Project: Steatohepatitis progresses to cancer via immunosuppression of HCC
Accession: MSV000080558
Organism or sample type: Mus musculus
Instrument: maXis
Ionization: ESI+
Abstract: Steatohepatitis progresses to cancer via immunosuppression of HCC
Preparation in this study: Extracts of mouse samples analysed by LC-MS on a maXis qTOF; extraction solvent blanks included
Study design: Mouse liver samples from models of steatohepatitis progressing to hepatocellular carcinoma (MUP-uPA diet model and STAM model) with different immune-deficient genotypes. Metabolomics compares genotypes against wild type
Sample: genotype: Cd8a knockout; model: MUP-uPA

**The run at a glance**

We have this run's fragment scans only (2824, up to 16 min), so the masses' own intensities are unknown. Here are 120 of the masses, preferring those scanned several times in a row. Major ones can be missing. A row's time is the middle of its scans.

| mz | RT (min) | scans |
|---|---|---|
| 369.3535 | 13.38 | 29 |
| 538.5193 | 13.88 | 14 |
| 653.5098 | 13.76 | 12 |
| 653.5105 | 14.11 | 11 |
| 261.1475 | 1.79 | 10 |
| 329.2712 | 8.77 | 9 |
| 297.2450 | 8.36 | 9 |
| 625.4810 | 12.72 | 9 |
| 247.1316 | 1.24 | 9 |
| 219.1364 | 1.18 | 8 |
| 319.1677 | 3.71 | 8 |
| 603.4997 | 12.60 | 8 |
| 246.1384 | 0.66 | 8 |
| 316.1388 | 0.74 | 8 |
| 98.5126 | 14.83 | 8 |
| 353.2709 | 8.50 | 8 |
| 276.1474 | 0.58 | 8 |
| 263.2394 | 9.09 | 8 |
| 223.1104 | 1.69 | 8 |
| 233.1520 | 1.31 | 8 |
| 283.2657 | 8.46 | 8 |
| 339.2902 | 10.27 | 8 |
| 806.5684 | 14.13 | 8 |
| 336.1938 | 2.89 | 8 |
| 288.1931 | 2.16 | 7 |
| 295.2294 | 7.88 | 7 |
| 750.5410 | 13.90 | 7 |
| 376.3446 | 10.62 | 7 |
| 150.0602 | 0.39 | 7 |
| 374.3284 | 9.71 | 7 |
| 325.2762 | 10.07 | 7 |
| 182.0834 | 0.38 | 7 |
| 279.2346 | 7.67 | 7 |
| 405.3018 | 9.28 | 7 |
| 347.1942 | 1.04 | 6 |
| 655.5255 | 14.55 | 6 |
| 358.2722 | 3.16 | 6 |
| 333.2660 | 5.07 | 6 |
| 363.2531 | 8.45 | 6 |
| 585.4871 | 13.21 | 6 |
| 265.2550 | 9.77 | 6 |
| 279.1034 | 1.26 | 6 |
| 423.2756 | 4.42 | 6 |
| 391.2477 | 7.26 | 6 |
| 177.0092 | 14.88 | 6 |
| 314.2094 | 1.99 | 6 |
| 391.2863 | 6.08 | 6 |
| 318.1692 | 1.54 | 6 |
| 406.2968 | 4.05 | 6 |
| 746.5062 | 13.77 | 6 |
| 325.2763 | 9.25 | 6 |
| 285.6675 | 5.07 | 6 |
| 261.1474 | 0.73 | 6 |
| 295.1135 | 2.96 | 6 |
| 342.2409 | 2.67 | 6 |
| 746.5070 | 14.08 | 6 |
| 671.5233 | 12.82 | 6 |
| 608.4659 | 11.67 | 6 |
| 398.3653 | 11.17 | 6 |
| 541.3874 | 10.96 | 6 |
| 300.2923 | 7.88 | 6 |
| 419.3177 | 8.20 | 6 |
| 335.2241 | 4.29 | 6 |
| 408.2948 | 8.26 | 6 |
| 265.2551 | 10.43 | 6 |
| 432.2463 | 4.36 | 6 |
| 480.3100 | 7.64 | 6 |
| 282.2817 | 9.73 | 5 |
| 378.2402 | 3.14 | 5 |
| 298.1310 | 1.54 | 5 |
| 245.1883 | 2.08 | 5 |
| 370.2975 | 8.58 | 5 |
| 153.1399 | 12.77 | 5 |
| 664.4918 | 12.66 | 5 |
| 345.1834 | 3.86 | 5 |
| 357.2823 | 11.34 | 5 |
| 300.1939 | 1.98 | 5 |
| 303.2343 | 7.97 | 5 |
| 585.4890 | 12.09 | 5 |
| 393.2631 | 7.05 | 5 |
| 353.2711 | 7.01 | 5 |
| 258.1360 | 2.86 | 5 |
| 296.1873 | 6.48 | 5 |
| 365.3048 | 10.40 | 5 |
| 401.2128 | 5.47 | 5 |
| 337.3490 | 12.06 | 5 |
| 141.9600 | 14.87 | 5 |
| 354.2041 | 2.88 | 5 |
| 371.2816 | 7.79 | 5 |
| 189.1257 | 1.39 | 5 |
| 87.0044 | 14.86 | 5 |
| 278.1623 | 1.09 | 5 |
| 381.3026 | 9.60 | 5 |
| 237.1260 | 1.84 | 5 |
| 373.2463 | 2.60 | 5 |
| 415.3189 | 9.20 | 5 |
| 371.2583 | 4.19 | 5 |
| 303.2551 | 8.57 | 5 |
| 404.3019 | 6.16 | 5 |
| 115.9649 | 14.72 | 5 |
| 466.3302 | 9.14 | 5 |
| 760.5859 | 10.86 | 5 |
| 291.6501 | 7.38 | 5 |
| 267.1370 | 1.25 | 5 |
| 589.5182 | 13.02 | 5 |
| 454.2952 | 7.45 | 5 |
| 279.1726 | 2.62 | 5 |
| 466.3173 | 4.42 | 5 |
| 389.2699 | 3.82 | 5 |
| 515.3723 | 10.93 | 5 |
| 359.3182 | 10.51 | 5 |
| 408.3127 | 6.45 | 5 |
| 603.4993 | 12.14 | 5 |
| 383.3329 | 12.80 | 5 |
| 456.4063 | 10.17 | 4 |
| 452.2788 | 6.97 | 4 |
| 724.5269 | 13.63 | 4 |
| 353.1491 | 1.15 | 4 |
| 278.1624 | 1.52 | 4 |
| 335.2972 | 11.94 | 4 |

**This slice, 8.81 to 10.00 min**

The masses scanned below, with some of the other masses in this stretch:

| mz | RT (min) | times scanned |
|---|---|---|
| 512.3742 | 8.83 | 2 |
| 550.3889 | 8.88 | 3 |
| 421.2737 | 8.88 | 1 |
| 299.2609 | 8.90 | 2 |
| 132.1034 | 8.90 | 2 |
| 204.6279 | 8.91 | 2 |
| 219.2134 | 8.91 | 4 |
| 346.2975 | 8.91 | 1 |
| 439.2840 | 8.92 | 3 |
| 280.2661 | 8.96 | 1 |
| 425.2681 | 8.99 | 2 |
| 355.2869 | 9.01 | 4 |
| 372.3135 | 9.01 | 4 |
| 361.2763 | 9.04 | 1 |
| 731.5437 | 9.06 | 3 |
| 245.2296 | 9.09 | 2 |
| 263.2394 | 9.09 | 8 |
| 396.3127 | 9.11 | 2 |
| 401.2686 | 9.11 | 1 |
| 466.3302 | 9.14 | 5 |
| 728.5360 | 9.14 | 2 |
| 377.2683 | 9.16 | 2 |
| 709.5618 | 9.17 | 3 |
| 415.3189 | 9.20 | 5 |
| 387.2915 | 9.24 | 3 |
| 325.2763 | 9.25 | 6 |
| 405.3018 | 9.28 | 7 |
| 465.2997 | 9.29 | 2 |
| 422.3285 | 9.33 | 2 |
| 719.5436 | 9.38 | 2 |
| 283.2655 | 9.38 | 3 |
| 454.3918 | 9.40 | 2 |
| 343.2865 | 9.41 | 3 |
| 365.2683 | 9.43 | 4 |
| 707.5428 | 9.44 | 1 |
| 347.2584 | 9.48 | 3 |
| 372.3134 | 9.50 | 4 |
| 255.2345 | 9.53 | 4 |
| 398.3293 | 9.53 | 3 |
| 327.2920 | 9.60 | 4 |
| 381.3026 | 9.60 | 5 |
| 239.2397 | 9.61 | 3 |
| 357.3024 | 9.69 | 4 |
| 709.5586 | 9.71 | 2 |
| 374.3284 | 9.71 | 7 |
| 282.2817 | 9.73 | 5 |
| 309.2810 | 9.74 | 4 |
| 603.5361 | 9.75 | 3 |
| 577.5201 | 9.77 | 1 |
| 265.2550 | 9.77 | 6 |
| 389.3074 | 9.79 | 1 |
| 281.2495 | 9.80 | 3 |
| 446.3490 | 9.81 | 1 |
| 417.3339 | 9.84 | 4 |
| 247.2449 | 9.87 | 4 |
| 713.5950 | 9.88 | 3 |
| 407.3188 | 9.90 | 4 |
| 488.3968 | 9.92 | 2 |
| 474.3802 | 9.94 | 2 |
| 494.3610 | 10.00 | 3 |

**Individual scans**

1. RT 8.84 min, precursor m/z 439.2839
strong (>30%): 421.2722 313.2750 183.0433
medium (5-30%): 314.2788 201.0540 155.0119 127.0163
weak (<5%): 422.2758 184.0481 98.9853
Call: Tentatively CCCCCCCCCCCCCCCC(=O)OCC(O)COP(=O)(O)OCC or a related isomer (C21H43O7P, [M+H]+).
Fragment ions: 98.9853: H4O4P+; 127.0163: C2H8O4P+; 155.0119: C3H8O5P+; 183.0433: C5H12O5P+; 201.0540: C5H14O6P+; 313.2750: C19H37O3+; 421.2722: C21H42O6P+ (H2O lost)

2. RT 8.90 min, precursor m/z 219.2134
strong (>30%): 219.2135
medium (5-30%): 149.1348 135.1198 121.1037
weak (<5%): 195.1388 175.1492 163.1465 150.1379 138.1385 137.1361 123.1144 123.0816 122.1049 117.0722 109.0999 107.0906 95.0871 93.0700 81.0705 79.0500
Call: The ion is C16H27+. This scan alone may not settle the call.

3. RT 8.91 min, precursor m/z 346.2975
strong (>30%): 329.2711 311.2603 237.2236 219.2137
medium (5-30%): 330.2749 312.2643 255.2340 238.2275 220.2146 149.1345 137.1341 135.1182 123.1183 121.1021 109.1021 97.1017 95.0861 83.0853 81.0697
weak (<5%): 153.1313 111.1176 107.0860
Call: Likely formula C19H36O4 ([M+NH4]+, ion C19H40NO4+). Class: Glycerolipids.
Fragment ions: 81.0697: C6H9+; 83.0853: C6H11+; 95.0861: C7H11+; 97.1017: C7H13+; 109.1021: C8H13+; 111.1176: C8H15+; 121.1021: C9H13+; 123.1183: C9H15+; 135.1182: C10H15+; 137.1341: C10H17+; 149.1345: C11H17+; 219.2137: C16H27+; 237.2236: C16H29O+; 255.2340: C16H31O2+ (C3H9NO2 lost); 311.2603: C19H35O3+ (H2O + NH3 lost); 329.2711: C19H37O4+ (NH3 lost)

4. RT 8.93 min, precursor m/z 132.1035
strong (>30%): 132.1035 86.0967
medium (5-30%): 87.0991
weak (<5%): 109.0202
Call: Tentatively Leucine, CC(C)CC(N)C(=O)O or a related isomer (C6H13NO2, [M+H]+).
Fragment ions: 86.0967: C5H12N+ (CH2O2 lost); 132.1035: C6H14NO2+ (precursor)

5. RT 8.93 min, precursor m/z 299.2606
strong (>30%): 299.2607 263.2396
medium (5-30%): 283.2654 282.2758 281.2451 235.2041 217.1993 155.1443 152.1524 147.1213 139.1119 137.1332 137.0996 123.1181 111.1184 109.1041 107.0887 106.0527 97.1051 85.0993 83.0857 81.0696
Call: Tentative composition C18H35O3+. Possibly formed in the source.

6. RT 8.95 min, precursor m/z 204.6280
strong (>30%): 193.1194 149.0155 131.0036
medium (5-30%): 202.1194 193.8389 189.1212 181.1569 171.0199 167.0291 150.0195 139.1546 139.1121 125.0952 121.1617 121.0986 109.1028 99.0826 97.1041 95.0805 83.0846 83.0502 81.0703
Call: Unknown.

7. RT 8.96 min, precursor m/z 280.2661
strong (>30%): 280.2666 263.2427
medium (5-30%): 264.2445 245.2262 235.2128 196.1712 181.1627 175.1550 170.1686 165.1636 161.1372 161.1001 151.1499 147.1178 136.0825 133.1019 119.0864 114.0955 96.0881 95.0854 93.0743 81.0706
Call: The ion is C18H34NO+.

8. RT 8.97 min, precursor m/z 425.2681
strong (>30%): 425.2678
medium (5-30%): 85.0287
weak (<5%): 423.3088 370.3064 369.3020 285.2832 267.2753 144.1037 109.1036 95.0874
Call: Tentative composition C25H38NaO4+. Another ion of the same compound would help confirm this.
Fragment ions: 85.0287: C4H5O2+; 425.2678: C25H38NaO4+ (precursor)

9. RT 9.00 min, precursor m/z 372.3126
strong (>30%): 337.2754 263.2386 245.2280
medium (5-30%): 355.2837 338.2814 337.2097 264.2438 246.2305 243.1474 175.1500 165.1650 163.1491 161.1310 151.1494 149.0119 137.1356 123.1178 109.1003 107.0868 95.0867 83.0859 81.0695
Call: Likely formula C21H38O4 ([M+NH4]+, ion C21H42NO4+).
Fragment ions: 81.0695: C6H9+; 83.0859: C6H11+; 95.0867: C7H11+; 107.0868: C8H11+; 123.1178: C9H15+; 151.1494: C11H19+; 163.1491: C12H19+; 165.1650: C12H21+; 175.1500: C13H19+; 245.2280: C18H29+; 263.2386: C18H31O+; 337.2754: C21H37O3+ (H2O + NH3 lost); 355.2837: C21H39O4+ (NH3 lost)

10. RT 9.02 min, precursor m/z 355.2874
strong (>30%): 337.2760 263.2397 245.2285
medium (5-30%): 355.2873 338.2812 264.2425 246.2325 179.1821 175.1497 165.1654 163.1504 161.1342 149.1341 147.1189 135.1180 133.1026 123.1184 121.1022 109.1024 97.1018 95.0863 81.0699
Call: Appears at about the same time as scan 9, and the two masses fit one molecule, C21H38O4, as [M+NH4]+ there and [M+H]+ here. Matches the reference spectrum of MG 18:2: C21H38O4, ion [M+H]+.
Fragment ions: 81.0699: C6H9+; 95.0863: C7H11+; 97.1018: C7H13+; 109.1024: C8H13+; 121.1022: C9H13+; 123.1184: C9H15+; 133.1026: C10H13+; 135.1180: C10H15+; 147.1189: C11H15+; 149.1341: C11H17+; 161.1342: C12H17+; 163.1504: C12H19+; 165.1654: C12H21+; 175.1497: C13H19+; 179.1821: C13H23+; 245.2285: C18H29+; 263.2397: C18H31O+ (C3H8O3 lost); 337.2760: C21H37O3+ (H2O lost); 355.2873: C21H39O4+ (precursor)

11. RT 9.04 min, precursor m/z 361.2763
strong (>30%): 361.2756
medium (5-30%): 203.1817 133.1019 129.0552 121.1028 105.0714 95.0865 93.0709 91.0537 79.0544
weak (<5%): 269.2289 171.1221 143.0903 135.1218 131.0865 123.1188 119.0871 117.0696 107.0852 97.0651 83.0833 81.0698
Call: The ion is C23H37O3+.
Fragment ions: 79.0544: C6H7+; 81.0698: C6H9+; 91.0537: C7H7+; 93.0709: C7H9+; 95.0865: C7H11+; 97.0651: C6H9O+; 105.0714: C8H9+; 107.0852: C8H11+; 117.0696: C9H9+; 119.0871: C9H11+; 121.1028: C9H13+; 123.1188: C9H15+; 129.0552: C6H9O3+; 131.0865: C10H11+; 133.1019: C10H13+; 203.1817: C15H23+; 269.2289: C20H29+ (C3H8O3 lost); 361.2756: C23H37O3+ (precursor)

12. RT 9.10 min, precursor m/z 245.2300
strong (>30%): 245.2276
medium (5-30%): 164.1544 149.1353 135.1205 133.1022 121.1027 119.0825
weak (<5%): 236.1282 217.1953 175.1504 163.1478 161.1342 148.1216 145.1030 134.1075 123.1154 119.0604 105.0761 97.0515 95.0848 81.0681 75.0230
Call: Tentative composition C18H29+. This scan alone may not settle the call.
Fragment ions: 95.0848: C7H11+; 121.1027: C9H13+; 133.1022: C10H13+; 145.1030: C11H13+; 161.1342: C12H17+ (C6H12 lost); 163.1478: C12H19+ (C6H10 lost); 175.1504: C13H19+ (C5H10 lost); 217.1953: C16H25+ (C2H4 lost); 245.2276: C18H29+ (precursor)

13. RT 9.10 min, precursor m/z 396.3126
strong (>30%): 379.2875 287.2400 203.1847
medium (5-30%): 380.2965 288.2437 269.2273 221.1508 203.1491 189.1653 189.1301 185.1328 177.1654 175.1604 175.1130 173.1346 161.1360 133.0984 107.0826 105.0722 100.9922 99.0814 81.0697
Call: Probably MG 20:4, C23H38O4, as [M+NH4]+.
Fragment ions: 81.0697: C6H9+; 99.0814: C6H11O+; 105.0722: C8H9+; 173.1346: C13H17+; 175.1130: C12H15O+; 177.1654: C13H21+; 185.1328: C14H17+; 189.1301: C13H17O+; 189.1653: C14H21+; 269.2273: C20H29+; 287.2400: C20H31O+; 379.2875: C23H39O4+ (NH3 lost)

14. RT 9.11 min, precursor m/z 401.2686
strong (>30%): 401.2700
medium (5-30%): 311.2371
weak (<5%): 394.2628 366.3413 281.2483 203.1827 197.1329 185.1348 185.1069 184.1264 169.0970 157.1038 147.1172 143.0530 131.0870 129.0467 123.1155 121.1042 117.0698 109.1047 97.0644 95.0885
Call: Appears at about the same time as scan 13, and together they fit one molecule, C23H38O4, as [M+NH4]+ there and [M+Na]+ here. From this scan alone: Tentative composition C25H37O4+. This scan alone may not settle the call.

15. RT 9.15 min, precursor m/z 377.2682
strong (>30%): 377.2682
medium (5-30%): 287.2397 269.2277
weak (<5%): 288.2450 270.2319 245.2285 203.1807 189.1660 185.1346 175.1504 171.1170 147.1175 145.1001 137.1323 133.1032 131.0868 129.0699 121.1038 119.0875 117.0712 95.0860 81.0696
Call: A weak lead: MG 18:2, C21H38O4, [M+Na]+. Another ion of the same compound would help confirm this.
Fragment ions: 95.0860: C7H11+; 117.0712: C9H9+; 119.0875: C9H11+; 131.0868: C10H11+; 133.1032: C10H13+; 147.1175: C11H15+; 175.1504: C13H19+; 185.1346: C14H17+; 189.1660: C14H21+; 203.1807: C15H23+; 245.2285: C18H29+; 287.2397: C20H31O+; 377.2682: C21H38NaO4+ (precursor)

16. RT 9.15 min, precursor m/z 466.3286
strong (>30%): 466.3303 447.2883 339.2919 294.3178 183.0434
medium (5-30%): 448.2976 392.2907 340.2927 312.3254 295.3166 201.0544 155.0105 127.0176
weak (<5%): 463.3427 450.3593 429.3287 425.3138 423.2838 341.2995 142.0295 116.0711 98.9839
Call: A weak lead: LPE O-18:1, C23H48NO6P, [M+H]+. This scan alone may not settle the call.
Fragment ions: 98.9839: H4O4P+; 116.0711: C5H10NO2+; 155.0105: C3H8O5P+; 183.0434: C5H12O5P+; 294.3178: C20H40N+; 339.2919: C21H39O3+; 466.3303: C23H49NO6P+ (precursor)

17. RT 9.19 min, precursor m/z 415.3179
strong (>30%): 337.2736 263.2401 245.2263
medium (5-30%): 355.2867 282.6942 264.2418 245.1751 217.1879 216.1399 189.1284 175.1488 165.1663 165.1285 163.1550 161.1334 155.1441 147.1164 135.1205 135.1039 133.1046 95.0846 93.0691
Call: Formula candidates: C22H43N2O5+, score 0.30. Losses from the precursor: C6H6 to 337.2736. Small ions: 165.1663 C12H21+.

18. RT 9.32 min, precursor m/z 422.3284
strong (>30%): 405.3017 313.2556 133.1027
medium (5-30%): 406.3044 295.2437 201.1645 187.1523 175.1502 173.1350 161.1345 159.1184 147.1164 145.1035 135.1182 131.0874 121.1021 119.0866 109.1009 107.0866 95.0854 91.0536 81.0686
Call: The ion is C25H44NO4+.
Fragment ions: 91.0536: C7H7+; 95.0854: C7H11+; 107.0866: C8H11+; 109.1009: C8H13+; 119.0866: C9H11+; 121.1021: C9H13+; 131.0874: C10H11+; 133.1027: C10H13+; 135.1182: C10H15+; 145.1035: C11H13+; 159.1184: C12H15+; 161.1345: C12H17+; 173.1350: C13H17+; 175.1502: C13H19+; 201.1645: C15H21+; 295.2437: C22H31+; 313.2556: C22H33O+; 405.3017: C25H41O4+ (NH3 lost)

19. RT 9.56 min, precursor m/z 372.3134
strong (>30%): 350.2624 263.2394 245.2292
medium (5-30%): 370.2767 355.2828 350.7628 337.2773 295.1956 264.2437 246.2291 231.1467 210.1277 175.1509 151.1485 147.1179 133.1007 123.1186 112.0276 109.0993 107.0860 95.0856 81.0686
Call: Tentative composition C21H42NO4+. This scan alone may not settle the call.
Fragment ions: 95.0856: C7H11+; 107.0860: C8H11+; 123.1186: C9H15+; 133.1007: C10H13+; 147.1179: C11H15+; 151.1485: C11H19+; 175.1509: C13H19+; 245.2292: C18H29+; 263.2394: C18H31O+; 337.2773: C21H37O3+ (H2O + NH3 lost)

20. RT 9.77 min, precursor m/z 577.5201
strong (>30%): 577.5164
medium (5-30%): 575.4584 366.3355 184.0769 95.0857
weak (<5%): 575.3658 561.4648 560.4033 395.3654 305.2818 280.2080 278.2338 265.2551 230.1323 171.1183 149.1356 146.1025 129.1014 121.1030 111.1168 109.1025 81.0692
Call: Small ions: 171.1183 C13H15+, 121.1030 C9H13+, 111.1168 C8H15+, 109.1025 C8H13+.

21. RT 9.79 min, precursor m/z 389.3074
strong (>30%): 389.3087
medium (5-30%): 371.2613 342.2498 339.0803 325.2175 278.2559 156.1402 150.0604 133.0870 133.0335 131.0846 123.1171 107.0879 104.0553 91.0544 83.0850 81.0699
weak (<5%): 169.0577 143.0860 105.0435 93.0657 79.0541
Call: Small ions: 83.0850 C6H11+.

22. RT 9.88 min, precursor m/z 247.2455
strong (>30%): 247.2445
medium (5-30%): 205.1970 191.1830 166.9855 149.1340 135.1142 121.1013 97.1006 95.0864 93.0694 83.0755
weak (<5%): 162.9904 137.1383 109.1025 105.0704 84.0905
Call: Tentative composition C18H31+. Possibly formed in the source.
Fragment ions: 93.0694: C7H9+; 95.0864: C7H11+; 97.1006: C7H13+; 105.0704: C8H9+; 109.1025: C8H13+; 121.1013: C9H13+; 149.1340: C11H17+ (C7H14 lost); 205.1970: C15H25+ (C3H6 lost); 247.2445: C18H31+ (precursor)

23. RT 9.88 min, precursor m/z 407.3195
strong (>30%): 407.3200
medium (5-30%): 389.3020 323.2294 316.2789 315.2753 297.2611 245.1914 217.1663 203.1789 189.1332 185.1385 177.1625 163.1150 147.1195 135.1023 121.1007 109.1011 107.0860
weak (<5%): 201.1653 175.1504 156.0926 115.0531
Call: Tentative composition C25H43O4+.

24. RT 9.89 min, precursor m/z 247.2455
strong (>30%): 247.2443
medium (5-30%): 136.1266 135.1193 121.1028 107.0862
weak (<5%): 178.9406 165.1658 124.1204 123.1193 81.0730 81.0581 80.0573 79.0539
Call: Tentative composition C18H31+. This scan alone may not settle the call.
Fragment ions: 79.0539: C6H7+; 107.0862: C8H11+; 121.1028: C9H13+; 123.1193: C9H15+; 135.1193: C10H15+; 165.1658: C12H21+ (C6H10 lost); 247.2443: C18H31+ (precursor)

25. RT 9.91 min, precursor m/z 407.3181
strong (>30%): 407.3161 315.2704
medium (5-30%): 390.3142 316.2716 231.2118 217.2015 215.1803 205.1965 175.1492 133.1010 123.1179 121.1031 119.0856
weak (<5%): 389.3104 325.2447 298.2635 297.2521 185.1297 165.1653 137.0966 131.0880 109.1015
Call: A weak lead: MG 22:4, C25H42O4, [M+H]+.
Fragment ions: 109.1015: C8H13+; 119.0856: C9H11+; 121.1031: C9H13+; 123.1179: C9H15+; 133.1010: C10H13+; 137.0966: C9H13O+; 165.1653: C12H21+; 175.1492: C13H19+; 205.1965: C15H25+; 215.1803: C16H23+; 231.2118: C17H27+; 315.2704: C22H35O+ (C3H8O3 lost); 389.3104: C25H41O3+ (H2O lost); 407.3161: C25H43O4+ (precursor)

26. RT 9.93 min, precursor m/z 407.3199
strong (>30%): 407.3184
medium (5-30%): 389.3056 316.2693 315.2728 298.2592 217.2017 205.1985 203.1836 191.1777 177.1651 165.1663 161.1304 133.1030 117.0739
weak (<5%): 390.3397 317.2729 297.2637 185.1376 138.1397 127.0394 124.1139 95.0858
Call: Tentative composition C25H43O4+. This scan alone may not settle the call.

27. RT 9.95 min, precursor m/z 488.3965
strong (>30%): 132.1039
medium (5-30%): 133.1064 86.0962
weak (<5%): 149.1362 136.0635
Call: Tentative composition C27H54NO6+.
Fragment ions: 86.0962: C5H12N+; 132.1039: C6H14NO2+

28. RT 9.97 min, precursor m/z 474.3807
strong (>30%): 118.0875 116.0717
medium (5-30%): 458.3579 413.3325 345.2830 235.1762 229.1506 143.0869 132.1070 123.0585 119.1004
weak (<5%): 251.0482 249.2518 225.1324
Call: Tentative composition C26H52NO6+.
Fragment ions: 116.0717: C5H10NO2+; 118.0875: C5H12NO2+; 143.0869: C11H11+; 345.2830: C23H37O2+; 413.3325: C24H45O5+ (C2H7NO lost)

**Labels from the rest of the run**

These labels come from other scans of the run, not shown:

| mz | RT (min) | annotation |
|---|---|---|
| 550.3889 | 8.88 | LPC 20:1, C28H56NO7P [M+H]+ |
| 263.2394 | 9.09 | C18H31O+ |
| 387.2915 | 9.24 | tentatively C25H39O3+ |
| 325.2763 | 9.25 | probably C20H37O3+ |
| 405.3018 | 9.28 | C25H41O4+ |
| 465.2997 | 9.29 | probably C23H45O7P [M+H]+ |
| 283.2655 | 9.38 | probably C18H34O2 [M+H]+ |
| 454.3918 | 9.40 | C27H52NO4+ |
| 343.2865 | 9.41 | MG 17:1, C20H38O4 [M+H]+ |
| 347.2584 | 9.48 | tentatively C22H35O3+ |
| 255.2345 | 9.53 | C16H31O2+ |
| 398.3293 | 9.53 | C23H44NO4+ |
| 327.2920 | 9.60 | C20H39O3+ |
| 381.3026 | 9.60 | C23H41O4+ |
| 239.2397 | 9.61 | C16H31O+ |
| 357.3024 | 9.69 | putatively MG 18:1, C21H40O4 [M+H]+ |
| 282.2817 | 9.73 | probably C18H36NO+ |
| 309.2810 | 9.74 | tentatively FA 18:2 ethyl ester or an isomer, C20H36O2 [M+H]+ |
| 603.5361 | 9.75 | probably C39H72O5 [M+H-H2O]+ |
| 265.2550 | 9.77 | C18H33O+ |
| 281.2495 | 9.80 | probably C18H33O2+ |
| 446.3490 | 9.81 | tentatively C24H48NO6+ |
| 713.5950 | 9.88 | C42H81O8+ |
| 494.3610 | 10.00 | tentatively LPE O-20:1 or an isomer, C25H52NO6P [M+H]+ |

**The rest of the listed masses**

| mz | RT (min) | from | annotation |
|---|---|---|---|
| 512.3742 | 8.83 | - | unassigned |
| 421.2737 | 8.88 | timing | probably [M+H-H2O]+ of the molecule that gives 439.2840 (tentatively CCCCCCCCCCCCCCCC(=O)OCC(O)COP(=O)(O)OCC or an isomer) |
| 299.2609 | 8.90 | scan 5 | tentatively C18H35O3+ |
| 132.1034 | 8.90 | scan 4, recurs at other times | tentatively Leucine or an isomer, C6H13NO2 [M+H]+ (perhaps background, or a peak's tail) |
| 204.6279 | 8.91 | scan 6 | unassigned |
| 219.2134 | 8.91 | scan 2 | probably C16H27+ |
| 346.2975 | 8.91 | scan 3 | probably C19H36O4 [M+NH4]+ |
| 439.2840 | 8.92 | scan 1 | tentatively CCCCCCCCCCCCCCCC(=O)OCC(O)COP(=O)(O)OCC or an isomer, C21H43O7P [M+H]+ |
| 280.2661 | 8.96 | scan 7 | probably C18H34NO+ |
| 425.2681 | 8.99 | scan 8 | tentatively C25H38NaO4+ |
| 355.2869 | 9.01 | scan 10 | putatively MG 18:2, C21H38O4 [M+H]+ |
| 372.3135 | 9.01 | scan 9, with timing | probably [M+NH4]+ of the molecule that gives 355.2869 (putatively MG 18:2) |
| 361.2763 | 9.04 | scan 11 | C23H37O3+ |
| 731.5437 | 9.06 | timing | probably [2M+Na]+ of the molecule that gives 355.2869 (putatively MG 18:2) |
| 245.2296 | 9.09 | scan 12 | tentatively C18H29+ |
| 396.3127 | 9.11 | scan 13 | likely MG 20:4, C23H38O4 [M+NH4]+ |
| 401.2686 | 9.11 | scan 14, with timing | tentatively C25H37O4+, though it may just be [M+Na]+ of the molecule that gives 396.3127 (likely MG 20:4) |
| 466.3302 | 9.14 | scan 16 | tentatively LPE O-18:1, C23H48NO6P [M+H]+ |
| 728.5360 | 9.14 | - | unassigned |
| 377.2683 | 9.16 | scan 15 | tentatively MG 18:2, C21H38O4 [M+Na]+ |
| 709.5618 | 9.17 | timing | probably [2M+H]+ of the molecule that gives 377.2683 (tentatively MG 18:2) |
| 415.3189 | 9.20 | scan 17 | unassigned |
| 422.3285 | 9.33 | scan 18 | C25H44NO4+ |
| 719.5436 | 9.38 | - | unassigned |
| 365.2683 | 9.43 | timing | probably [M+Na]+ of the molecule that gives 343.2865 (MG 17:1) |
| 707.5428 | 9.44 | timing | probably [2M+Na]+ of the molecule that gives 343.2865 (MG 17:1) |
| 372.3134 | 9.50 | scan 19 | tentatively C21H42NO4+ |
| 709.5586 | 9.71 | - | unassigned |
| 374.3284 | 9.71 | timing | probably [M+NH4]+ of the molecule that gives 357.3024 (putatively MG 18:1) |
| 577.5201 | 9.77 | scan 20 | unassigned |
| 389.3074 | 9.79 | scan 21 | unassigned |
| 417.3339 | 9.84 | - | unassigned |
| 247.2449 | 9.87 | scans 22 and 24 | tentatively C18H31+ |
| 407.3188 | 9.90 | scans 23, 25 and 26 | tentatively MG 22:4, C25H42O4 [M+H]+ |
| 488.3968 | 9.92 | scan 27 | tentatively C27H54NO6+ |
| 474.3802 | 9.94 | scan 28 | tentatively C26H52NO6+ |

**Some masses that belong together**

- At 8.92 min, 2 masses probably come from one molecule, tentatively CCCCCCCCCCCCCCCC(=O)OCC(O)COP(=O)(O)OCC or an isomer (C21H43O7P): 439.2840 [M+H]+ and 421.2737 [M+H-H2O]+.
- At 9.01 min, 3 masses probably come from one molecule, putatively MG 18:2 (C21H38O4): 355.2869 [M+H]+, 372.3135 [M+NH4]+ and 731.5437 [2M+Na]+.
- At 9.16 min, 2 masses probably come from one molecule, tentatively MG 18:2 (C21H38O4): 377.2683 [M+Na]+ and 709.5618 [2M+H]+.
- At 9.41 min, 3 masses probably come from one molecule, MG 17:1 (C20H38O4): 343.2865 [M+H]+, 365.2683 [M+Na]+ and 707.5428 [2M+Na]+.
- At 9.69 min, 2 masses probably come from one molecule, putatively MG 18:1 (C21H40O4): 357.3024 [M+H]+ and 374.3284 [M+NH4]+.